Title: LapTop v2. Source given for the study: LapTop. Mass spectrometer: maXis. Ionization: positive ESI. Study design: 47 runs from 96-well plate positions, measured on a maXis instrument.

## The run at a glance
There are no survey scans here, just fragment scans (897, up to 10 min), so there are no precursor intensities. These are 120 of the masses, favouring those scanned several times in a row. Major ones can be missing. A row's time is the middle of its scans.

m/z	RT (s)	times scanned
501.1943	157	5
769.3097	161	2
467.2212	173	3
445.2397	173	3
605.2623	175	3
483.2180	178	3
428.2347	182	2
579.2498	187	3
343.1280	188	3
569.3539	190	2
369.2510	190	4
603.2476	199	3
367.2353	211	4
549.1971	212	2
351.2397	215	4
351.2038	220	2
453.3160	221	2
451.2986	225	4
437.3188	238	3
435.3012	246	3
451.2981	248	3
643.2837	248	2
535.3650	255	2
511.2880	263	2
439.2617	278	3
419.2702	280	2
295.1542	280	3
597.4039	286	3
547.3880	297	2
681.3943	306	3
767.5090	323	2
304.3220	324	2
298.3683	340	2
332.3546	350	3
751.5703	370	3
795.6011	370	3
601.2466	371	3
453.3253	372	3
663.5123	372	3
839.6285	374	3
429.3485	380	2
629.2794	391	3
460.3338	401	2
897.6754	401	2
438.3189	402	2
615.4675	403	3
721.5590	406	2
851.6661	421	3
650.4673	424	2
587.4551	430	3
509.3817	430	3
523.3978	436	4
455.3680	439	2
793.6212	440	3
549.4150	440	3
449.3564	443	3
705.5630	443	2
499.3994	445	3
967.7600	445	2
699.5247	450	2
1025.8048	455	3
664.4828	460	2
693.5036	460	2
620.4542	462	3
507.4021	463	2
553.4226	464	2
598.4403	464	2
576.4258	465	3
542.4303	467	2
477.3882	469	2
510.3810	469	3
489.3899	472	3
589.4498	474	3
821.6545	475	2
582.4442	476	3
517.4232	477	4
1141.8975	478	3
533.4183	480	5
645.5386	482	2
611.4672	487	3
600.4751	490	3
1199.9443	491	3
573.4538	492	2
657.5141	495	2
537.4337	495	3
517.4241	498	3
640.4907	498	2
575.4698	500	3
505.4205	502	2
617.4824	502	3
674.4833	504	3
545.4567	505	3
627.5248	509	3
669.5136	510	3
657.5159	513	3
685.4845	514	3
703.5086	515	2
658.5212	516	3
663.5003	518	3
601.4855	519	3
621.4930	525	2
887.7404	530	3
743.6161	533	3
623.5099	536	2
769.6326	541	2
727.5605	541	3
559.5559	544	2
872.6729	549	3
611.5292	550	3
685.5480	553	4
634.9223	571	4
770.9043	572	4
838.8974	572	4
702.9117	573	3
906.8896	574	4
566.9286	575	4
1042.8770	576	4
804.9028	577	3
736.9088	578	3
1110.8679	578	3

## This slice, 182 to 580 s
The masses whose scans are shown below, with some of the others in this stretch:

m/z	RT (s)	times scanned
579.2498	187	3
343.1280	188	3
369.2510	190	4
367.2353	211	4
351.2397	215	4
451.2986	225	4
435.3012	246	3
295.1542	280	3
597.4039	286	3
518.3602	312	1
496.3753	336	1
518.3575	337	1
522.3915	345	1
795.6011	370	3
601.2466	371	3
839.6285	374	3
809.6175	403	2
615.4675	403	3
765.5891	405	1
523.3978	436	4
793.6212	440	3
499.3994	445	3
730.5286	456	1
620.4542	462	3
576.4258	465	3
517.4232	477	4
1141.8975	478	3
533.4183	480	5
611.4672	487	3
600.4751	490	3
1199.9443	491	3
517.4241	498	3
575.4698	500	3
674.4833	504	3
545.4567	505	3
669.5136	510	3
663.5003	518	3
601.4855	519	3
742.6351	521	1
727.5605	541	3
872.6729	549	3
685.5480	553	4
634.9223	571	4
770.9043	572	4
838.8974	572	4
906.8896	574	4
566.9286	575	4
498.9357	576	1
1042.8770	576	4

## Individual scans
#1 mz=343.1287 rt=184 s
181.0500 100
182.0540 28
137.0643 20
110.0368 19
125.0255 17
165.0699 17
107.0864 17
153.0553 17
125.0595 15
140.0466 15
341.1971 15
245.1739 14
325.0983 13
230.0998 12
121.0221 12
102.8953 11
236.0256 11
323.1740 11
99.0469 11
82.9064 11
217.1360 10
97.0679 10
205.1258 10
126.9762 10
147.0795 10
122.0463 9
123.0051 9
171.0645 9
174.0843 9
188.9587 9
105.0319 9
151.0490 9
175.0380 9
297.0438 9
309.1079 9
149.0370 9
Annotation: Ion formula probably C18H19N2O5+. A better scan would help confirm this.
Fragment ions:
107.0864: C8H11+
110.0368: C6H6O2+•
125.0595: C7H9O2+
140.0466: C7H8O3+•
147.0795: C10H11O+
153.0553: C8H9O3+
165.0699: C13H9+
171.0645: C8H11O4+
175.0380: C10H7O3+
181.0500: C9H9O4+

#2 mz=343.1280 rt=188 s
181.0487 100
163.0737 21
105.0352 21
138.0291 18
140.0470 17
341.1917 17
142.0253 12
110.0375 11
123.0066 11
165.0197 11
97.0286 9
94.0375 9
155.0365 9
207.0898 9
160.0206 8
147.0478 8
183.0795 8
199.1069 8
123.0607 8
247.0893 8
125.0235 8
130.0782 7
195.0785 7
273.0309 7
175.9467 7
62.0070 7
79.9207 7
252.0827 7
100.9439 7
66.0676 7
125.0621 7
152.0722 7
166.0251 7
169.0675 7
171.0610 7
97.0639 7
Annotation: Ion formula probably C18H19N2O5+.
Fragment ions:
97.0286: C5H5O2+
97.0639: C6H9O+
125.0235: C6H5O3+
140.0470: C7H8O3+•
142.0253: C6H6O4+•
181.0487: C9H9O4+
183.0795: C13H11O+

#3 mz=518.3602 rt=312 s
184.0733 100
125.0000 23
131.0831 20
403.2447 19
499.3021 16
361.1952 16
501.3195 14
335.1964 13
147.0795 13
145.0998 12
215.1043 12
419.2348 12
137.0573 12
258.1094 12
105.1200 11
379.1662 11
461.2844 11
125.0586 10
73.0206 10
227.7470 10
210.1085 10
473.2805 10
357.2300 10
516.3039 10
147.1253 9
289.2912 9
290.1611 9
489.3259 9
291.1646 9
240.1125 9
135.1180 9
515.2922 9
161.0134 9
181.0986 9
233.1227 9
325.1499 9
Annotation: Tentatively the lipid LPC 19:1 (C27H54NO7P, [M+H-H2O]+).

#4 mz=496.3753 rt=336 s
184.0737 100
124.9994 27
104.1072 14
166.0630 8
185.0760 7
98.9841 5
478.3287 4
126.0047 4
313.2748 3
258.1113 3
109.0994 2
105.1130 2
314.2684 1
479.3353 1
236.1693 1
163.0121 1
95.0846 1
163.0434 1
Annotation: Ion formula probably C25H55NO6P+.
Fragment ions:
98.9841: H4O4P+
104.1072: C5H14NO+
124.9994: C2H6O4P+
166.0630: C5H13NO3P+
184.0737: C5H15NO4P+

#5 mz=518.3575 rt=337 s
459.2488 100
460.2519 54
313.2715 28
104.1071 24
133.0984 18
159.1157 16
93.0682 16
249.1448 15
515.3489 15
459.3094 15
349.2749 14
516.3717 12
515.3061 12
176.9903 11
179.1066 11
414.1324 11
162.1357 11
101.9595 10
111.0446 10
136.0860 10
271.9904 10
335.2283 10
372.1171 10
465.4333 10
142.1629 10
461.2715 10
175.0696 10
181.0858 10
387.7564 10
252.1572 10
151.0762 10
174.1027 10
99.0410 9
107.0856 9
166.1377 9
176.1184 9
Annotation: Ion formula probably C25H54NNaO6P+. This ion alone may not settle the call.

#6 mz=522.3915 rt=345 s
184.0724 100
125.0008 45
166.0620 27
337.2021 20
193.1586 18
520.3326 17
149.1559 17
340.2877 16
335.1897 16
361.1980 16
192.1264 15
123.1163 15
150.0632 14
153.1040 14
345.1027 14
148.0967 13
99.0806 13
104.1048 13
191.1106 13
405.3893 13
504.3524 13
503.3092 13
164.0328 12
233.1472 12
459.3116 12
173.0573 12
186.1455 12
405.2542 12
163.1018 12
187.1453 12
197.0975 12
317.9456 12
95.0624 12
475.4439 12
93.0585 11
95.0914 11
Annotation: Ion formula probably C27H57NO6P+.

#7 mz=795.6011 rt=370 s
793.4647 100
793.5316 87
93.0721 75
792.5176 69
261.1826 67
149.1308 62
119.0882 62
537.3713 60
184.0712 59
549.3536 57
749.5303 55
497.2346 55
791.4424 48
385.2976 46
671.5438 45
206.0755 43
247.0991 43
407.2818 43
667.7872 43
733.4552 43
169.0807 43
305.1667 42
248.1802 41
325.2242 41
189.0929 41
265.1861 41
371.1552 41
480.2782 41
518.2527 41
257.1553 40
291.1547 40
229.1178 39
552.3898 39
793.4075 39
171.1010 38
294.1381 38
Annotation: Ion formula probably C45H84N2O7P+.

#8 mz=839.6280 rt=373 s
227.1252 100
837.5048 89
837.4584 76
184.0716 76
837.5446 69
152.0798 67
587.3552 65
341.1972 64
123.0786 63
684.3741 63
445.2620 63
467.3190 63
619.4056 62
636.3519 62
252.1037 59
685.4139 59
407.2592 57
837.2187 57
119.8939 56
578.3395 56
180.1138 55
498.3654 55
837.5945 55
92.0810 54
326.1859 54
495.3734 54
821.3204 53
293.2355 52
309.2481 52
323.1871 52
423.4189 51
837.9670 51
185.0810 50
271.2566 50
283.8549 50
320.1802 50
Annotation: Ion formula probably C47H88N2O8P+.

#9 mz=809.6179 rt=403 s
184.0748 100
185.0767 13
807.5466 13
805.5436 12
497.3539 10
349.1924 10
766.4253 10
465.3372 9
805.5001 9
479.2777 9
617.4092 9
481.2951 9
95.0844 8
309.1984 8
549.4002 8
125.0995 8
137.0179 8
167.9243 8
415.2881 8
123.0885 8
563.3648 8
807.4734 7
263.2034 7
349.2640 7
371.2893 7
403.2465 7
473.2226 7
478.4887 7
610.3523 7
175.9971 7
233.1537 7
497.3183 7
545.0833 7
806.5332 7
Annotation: Ion formula probably C46H86N2O7P+.
Fragment ions:
184.0748: C12H10NO+
233.1537: C15H21O2+
349.1924: C20H30O3P+
349.2640: C24H33N2+
371.2893: C20H39N2O4+

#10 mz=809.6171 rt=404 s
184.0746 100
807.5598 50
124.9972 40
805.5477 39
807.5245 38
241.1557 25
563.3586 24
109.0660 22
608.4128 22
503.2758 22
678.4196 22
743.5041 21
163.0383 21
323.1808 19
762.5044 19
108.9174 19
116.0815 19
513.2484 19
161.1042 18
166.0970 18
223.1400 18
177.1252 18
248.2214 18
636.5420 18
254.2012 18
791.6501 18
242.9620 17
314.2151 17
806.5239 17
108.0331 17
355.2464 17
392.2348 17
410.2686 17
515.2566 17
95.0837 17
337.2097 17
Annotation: Ion formula probably C46H86N2O7P+.

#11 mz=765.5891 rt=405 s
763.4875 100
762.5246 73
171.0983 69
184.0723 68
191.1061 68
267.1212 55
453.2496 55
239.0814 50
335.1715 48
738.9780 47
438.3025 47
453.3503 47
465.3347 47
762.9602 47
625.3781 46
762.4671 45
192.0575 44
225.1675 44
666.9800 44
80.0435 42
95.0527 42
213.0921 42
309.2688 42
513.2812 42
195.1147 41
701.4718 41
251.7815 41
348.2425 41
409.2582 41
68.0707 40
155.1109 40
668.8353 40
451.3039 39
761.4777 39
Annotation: Ion formula probably C44H82N2O6P+.

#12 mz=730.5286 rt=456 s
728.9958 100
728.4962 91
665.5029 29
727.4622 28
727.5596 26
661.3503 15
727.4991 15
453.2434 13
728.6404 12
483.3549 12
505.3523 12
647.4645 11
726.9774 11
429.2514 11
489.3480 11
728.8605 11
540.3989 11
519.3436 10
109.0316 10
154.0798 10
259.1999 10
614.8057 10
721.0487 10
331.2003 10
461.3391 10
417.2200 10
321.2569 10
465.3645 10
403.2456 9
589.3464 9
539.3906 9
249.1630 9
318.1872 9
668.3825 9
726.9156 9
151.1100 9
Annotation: Ion formula probably C44H68N5O4+.

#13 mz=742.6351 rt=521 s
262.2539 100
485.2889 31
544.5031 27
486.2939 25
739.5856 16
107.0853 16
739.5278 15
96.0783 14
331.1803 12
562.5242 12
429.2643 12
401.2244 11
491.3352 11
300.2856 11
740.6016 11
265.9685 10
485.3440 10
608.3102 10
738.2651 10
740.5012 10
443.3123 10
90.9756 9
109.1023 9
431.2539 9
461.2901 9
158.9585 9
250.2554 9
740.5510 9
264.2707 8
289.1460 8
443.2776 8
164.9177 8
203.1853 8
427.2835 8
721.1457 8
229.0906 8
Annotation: Ion formula probably C47H84NO5+.

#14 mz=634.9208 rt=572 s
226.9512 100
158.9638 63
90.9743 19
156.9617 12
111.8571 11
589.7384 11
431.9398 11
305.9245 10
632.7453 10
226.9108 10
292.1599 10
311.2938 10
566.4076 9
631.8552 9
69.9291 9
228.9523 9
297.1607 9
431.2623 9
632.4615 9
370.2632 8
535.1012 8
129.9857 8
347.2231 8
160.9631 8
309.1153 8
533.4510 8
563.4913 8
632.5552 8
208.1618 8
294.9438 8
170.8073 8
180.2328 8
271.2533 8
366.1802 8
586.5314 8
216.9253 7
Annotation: Likely inorganic or metal-containing ion.

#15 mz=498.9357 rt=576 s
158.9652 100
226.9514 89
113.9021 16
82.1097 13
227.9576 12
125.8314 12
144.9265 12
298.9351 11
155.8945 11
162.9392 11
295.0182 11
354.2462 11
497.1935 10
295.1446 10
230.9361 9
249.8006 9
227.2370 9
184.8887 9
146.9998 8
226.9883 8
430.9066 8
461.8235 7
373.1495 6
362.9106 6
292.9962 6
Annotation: Likely inorganic or metal-containing ion.

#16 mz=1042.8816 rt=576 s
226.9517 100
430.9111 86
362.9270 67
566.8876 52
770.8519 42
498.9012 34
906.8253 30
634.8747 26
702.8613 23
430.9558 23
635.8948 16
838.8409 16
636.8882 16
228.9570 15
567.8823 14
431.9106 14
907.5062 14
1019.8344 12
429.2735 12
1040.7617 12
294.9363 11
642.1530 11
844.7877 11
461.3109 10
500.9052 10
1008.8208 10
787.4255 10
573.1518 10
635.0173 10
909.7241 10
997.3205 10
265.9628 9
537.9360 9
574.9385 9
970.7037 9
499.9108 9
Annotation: Probably not a sample metabolite as such: salt cluster ion, C18H32O28P2Na9K2+.

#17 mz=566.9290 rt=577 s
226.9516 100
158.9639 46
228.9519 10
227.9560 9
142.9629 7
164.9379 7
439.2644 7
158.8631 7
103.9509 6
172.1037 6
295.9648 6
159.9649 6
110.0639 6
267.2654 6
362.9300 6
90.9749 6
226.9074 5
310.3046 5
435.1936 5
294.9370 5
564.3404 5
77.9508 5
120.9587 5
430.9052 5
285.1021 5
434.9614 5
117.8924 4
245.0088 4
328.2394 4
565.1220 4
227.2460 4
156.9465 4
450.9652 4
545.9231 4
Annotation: Likely inorganic or metal-containing ion.

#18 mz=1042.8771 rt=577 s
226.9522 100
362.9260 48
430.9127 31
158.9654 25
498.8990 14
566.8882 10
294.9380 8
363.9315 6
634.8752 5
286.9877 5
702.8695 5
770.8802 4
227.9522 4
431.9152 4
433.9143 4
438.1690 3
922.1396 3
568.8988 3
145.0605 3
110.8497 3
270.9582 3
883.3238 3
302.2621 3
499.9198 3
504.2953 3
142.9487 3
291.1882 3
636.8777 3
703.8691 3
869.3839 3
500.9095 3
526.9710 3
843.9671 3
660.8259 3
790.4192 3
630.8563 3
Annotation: Probably not a sample metabolite as such: salt cluster ion, C18H30O28S2Na9K2+.

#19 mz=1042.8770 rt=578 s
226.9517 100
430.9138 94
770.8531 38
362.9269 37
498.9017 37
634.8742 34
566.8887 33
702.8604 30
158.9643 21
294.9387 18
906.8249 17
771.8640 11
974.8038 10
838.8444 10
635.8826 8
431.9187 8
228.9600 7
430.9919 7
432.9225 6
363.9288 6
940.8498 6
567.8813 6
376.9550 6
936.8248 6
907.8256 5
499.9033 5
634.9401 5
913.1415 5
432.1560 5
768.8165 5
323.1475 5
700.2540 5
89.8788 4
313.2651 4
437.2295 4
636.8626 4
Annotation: Probably not a sample metabolite as such: salt cluster ion, C18H32O28P2Na9K2+.

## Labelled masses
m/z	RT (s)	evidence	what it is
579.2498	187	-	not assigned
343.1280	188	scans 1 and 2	tentatively C18H19N2O5+
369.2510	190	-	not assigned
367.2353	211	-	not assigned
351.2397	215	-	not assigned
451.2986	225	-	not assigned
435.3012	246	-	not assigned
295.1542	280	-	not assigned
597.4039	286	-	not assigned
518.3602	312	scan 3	tentatively LPC 19:1, C27H54NO7P [M+H-H2O]+
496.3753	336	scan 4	tentatively C25H55NO6P+
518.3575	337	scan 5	tentatively C25H54NNaO6P+
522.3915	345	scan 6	tentatively C27H57NO6P+
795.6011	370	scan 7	tentatively C45H84N2O7P+
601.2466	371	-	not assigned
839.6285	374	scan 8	tentatively C47H88N2O8P+
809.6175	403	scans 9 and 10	tentatively C46H86N2O7P+
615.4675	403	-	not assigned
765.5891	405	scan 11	tentatively C44H82N2O6P+
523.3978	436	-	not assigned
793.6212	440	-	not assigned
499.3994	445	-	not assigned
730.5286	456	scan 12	tentatively C44H68N5O4+
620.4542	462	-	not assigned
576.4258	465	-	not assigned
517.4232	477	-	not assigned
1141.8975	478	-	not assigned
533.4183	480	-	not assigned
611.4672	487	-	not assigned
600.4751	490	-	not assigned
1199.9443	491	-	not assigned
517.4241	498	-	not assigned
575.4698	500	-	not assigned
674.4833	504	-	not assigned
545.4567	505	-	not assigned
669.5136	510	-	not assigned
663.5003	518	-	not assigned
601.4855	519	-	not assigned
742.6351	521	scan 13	tentatively C47H84NO5+
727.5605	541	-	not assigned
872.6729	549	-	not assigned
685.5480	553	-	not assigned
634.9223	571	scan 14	probably an inorganic or metal-containing ion
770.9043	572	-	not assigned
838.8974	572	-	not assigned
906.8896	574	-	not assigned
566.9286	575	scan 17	probably an inorganic or metal-containing ion
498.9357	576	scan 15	probably an inorganic or metal-containing ion
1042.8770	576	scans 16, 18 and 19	probably a salt cluster ion